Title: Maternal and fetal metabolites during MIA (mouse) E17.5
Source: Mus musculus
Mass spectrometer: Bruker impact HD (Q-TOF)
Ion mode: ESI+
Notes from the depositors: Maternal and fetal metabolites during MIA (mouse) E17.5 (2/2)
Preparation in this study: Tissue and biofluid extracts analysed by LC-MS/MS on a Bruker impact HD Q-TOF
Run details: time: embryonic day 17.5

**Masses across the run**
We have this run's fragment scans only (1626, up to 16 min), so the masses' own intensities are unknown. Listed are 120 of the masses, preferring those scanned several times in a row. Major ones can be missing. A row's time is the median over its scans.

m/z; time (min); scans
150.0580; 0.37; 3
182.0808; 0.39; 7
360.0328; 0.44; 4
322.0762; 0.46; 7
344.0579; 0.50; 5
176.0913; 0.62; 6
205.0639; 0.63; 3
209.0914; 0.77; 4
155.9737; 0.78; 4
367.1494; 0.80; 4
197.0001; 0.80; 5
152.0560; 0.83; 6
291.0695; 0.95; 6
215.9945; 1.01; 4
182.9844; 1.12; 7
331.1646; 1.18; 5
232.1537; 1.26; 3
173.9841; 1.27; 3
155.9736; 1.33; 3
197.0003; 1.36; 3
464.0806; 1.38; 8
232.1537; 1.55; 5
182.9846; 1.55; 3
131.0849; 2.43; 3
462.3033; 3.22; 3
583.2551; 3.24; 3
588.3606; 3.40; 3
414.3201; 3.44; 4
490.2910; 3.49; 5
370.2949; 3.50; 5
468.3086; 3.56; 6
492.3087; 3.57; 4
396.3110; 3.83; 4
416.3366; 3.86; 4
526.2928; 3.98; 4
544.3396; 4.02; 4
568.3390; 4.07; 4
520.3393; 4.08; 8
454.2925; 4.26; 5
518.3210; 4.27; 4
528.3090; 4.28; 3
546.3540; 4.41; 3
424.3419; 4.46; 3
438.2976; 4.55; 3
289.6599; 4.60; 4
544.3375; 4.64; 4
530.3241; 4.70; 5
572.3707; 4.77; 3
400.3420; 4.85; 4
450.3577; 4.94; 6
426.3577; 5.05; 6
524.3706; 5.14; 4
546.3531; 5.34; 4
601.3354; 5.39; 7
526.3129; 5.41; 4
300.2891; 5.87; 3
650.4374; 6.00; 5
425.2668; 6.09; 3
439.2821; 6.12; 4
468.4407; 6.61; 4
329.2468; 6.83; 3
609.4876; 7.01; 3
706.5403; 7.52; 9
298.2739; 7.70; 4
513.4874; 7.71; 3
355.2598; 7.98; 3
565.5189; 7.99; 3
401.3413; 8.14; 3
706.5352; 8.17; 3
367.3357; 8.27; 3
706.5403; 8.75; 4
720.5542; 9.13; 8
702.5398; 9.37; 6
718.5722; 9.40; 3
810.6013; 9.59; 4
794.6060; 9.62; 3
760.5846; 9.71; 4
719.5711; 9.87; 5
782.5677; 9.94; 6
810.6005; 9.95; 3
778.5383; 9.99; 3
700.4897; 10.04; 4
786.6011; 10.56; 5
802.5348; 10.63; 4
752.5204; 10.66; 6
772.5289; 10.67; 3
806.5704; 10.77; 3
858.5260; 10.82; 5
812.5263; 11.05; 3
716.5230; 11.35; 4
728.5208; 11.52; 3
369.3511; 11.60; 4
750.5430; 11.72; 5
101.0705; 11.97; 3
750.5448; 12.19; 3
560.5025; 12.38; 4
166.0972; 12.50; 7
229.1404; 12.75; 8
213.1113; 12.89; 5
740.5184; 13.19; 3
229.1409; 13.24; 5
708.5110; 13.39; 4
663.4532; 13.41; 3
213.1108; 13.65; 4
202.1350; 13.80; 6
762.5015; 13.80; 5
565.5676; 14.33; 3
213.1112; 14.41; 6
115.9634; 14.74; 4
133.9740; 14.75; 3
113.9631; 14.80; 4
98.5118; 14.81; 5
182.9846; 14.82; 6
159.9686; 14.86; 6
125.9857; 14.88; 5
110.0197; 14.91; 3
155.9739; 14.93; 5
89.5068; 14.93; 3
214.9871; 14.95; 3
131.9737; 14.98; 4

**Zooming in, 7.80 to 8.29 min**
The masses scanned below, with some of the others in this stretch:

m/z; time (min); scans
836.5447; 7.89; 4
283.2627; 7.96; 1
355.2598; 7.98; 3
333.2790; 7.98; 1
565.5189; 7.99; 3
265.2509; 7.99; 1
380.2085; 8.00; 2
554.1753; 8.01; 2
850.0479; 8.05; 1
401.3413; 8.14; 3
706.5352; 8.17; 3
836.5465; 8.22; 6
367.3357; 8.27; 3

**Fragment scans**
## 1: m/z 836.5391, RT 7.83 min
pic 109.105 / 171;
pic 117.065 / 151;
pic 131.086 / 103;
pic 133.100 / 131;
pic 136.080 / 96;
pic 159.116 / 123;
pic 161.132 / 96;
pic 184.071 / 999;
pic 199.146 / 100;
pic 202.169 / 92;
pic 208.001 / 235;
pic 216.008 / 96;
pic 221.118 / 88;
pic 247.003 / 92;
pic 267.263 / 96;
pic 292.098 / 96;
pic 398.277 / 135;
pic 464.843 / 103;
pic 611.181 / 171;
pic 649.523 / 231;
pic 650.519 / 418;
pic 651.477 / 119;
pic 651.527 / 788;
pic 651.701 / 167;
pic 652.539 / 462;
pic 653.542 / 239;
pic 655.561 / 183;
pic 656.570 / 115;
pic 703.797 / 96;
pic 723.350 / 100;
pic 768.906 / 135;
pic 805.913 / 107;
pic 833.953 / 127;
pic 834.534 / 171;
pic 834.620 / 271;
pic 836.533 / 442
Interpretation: Tentative composition C46H79NO10P+.

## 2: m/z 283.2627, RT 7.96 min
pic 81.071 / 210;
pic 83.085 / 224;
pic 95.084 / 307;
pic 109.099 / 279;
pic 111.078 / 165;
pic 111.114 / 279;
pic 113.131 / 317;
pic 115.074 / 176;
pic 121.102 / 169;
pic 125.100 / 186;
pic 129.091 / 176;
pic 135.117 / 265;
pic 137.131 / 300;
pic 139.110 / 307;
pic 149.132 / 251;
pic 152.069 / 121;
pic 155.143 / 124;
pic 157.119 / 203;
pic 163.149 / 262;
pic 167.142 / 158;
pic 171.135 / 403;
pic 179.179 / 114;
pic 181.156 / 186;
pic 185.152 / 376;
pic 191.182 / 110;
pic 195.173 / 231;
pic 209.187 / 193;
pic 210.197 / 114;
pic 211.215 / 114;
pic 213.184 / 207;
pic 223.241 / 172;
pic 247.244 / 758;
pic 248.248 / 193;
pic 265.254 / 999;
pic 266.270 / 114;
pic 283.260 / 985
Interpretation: Precursor loses C2H4O2 to 223.241. Low-mass fragments fit 155.143 C10H19O+, 83.085 C6H11+.

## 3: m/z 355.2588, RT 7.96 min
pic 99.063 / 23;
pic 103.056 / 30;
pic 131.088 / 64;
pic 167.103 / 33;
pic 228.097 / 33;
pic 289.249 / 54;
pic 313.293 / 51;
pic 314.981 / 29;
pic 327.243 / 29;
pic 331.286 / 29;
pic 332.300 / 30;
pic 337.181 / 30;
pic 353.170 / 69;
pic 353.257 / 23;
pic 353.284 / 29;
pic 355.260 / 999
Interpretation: Composition C22H36NaO2+; not identified further. Another ion of the same compound would help confirm this.

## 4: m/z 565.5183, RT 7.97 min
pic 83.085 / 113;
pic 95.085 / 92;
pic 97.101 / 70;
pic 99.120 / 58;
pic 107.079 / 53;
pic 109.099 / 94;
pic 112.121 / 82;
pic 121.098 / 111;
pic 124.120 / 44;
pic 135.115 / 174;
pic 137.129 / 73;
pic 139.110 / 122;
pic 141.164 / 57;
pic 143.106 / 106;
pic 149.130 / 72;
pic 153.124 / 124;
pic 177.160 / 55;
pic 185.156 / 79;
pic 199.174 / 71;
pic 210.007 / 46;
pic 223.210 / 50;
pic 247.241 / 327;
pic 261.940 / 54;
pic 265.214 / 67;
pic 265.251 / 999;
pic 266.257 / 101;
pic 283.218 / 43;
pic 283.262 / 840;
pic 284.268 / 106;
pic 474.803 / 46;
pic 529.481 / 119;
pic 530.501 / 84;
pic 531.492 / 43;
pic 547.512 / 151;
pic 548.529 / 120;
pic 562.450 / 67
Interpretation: Composition C36H69O4+; not identified further. Class: Fatty Acyls. A better scan would help confirm this.
Fragment ions:
- 83.085 = C6H11+
- 95.085 = C7H11+
- 97.101 = C7H13+
- 141.164 = C10H21+
- 143.106 = C8H15O2+
- 247.241 = C18H31+
- 265.251 = C18H33O+
- 283.262 = C18H35O2+

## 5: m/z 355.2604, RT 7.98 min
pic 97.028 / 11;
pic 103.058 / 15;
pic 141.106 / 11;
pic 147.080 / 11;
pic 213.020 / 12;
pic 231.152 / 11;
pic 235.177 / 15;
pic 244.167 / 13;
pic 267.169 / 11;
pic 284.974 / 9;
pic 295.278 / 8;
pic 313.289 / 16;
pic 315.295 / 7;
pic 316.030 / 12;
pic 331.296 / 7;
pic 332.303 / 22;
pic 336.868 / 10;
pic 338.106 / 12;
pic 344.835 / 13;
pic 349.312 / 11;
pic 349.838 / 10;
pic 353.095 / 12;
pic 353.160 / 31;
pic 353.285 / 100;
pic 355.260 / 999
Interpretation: Composition C22H36NaO2+; not identified further. Another ion of the same compound would help confirm this.

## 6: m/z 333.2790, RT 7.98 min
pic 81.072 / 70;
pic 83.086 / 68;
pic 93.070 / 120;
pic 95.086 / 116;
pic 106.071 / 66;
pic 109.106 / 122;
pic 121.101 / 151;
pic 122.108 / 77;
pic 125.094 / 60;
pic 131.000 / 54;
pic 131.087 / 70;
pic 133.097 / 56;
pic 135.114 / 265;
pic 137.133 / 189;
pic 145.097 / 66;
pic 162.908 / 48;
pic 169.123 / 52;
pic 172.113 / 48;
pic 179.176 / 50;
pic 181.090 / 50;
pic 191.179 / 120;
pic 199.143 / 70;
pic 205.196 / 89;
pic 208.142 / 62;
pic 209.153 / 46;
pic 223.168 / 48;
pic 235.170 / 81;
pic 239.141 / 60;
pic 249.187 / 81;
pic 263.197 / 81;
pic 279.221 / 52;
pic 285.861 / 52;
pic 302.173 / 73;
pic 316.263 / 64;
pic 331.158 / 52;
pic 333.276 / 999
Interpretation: Composition C22H37O2+; not identified further.

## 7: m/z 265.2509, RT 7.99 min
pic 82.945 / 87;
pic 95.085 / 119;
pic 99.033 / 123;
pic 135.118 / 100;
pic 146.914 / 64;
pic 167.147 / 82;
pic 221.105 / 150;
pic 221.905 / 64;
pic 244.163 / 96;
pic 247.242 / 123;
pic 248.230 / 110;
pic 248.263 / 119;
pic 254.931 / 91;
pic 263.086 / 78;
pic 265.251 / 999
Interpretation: Composition C18H33O+; not identified further. A better scan would help confirm this.

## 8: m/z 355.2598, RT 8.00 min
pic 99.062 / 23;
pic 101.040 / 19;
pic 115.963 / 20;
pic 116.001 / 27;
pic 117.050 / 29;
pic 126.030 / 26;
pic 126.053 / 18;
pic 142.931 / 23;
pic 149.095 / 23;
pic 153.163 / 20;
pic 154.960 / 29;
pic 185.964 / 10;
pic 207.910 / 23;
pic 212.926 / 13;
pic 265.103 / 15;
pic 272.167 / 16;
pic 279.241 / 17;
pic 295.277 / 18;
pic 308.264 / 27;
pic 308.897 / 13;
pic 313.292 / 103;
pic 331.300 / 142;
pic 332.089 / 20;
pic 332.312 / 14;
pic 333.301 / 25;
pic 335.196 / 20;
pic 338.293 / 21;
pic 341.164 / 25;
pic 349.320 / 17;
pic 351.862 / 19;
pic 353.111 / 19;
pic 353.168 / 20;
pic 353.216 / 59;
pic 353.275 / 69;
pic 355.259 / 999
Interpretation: Composition C22H36NaO2+; not identified further. Another ion of the same compound would help confirm this.

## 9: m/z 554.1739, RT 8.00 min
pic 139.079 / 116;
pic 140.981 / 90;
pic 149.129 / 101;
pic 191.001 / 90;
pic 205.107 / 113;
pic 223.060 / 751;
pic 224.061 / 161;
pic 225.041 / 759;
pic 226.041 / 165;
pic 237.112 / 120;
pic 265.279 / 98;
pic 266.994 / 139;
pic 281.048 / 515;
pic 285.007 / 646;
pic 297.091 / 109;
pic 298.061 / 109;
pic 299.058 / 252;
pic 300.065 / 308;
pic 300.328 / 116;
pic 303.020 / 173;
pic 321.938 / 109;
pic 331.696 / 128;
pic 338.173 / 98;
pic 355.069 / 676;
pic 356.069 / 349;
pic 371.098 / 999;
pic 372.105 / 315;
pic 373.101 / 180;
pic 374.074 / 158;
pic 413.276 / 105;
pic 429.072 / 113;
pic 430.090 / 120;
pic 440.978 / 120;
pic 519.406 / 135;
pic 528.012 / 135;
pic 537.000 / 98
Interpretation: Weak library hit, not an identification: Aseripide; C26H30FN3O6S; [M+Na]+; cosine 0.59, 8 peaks.

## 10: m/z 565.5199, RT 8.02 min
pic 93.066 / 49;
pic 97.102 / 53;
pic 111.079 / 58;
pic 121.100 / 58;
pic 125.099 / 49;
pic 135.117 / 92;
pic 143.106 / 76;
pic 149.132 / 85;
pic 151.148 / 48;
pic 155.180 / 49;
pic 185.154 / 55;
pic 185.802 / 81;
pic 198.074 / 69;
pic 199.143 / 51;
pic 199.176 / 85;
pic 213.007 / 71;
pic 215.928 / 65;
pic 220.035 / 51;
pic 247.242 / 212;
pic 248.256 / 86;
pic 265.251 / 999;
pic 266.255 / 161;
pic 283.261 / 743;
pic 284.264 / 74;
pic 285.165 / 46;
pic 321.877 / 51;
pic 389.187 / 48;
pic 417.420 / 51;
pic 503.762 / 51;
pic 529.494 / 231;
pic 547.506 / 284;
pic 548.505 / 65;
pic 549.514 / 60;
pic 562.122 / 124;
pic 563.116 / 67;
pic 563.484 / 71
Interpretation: Composition C36H69O4+; not identified further. A better scan would help confirm this.
Fragment ions:
- 121.100 = C9H13+
- 135.117 = C10H15+
- 143.106 = C8H15O2+
- 149.132 = C11H17+
- 151.148 = C11H19+
- 155.180 = C11H23+
- 185.154 = C11H21O2+
- 247.242 = C18H31+
- 265.251 = C18H33O+
- 283.261 = C18H35O2+
- 547.506 = C36H67O3+ (H2O lost)

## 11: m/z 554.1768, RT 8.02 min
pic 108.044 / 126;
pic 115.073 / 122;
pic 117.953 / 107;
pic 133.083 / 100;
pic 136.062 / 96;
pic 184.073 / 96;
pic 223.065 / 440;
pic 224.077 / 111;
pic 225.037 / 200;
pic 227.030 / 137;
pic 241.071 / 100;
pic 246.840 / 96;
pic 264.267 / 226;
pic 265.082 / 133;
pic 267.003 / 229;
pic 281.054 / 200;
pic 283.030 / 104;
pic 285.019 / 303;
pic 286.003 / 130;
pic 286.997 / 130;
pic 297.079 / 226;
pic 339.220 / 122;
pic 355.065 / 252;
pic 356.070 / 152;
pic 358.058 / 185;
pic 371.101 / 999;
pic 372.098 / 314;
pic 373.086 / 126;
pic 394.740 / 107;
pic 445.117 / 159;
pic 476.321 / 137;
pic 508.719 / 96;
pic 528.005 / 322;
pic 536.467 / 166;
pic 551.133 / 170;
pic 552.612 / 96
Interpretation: Likely siloxane background ion. A better scan would help confirm this.

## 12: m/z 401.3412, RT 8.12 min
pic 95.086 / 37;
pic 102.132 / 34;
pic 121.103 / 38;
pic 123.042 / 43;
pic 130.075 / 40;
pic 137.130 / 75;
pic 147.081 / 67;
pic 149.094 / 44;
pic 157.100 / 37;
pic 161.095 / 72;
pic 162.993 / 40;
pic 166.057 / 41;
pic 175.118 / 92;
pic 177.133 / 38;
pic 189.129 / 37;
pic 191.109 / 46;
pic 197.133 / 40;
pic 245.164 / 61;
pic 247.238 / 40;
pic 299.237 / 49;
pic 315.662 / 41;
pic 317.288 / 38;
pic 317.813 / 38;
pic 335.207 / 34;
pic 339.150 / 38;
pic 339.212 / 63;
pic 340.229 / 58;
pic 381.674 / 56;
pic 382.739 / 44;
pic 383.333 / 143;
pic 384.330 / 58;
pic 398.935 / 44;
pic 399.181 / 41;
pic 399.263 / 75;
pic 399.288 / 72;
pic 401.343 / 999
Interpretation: Low-mass fragments fit 157.100 C12H13+.

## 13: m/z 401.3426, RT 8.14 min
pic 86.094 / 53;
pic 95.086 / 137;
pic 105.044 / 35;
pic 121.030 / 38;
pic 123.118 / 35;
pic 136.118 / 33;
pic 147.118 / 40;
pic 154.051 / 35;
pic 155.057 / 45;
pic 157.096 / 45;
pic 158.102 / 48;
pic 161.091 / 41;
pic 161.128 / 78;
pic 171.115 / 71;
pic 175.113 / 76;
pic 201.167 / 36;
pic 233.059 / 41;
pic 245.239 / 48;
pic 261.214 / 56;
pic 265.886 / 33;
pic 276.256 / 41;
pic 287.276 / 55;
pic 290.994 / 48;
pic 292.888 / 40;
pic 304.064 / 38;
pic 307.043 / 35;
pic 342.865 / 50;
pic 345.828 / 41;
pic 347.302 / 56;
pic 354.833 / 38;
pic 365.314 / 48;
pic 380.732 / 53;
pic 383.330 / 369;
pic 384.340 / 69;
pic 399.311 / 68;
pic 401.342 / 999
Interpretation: Tentative composition C27H45O2+.

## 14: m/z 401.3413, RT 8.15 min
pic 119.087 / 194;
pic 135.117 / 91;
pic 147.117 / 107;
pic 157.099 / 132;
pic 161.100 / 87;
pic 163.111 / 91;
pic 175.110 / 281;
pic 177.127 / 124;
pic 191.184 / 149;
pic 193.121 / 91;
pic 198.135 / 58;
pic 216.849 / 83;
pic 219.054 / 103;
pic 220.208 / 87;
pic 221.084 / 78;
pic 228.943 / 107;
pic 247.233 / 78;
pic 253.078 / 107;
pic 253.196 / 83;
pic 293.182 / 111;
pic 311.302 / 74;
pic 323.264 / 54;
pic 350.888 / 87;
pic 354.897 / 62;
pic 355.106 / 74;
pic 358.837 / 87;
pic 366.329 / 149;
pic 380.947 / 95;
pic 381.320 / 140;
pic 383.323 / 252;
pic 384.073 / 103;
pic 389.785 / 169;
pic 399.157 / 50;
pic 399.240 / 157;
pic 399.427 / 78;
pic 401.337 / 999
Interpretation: Low-mass fragments fit 147.117 C11H15+, 135.117 C10H15+.

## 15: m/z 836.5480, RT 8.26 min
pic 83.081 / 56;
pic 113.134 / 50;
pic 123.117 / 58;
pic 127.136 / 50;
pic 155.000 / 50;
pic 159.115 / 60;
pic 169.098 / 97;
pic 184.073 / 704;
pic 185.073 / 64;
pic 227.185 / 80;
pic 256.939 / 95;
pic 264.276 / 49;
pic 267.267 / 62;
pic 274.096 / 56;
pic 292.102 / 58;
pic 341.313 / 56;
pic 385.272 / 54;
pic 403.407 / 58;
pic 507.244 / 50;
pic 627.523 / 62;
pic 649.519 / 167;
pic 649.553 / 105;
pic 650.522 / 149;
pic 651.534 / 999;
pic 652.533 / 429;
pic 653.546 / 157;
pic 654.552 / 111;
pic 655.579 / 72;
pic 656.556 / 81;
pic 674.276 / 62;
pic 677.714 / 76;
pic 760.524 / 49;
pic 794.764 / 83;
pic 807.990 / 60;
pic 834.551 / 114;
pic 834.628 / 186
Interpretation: Ion C46H79NO10P+, likely [M+H]+ of C46H78NO10P; structure open. A better scan would help confirm this.
Fragment ions:
- 123.117 = C9H15+
- 169.098 = C6H18O3P+
- 184.073 = C5H15NO4P+
- 267.267 = C18H35O+
- 649.553 = C44H73O3+
- 653.546 = C43H73O4+
- 760.524 = C44H75NO7P+ (C2H4O3 lost)

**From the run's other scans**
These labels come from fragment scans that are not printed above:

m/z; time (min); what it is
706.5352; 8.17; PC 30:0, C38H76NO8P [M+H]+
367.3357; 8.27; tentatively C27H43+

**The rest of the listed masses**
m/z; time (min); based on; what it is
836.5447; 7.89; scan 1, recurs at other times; tentatively C46H79NO10P+ (perhaps background, or a peak's tail)
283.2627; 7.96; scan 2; unknown
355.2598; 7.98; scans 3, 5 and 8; probably C22H36NaO2+
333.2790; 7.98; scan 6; probably C22H37O2+
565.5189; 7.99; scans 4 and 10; probably C36H69O4+
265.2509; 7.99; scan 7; probably C18H33O+
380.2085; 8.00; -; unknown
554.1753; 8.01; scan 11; probably a siloxane background ion
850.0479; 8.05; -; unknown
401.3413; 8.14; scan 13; tentatively C27H45O2+
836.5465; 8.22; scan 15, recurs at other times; probably C46H78NO10P [M+H]+ (perhaps background, or a peak's tail)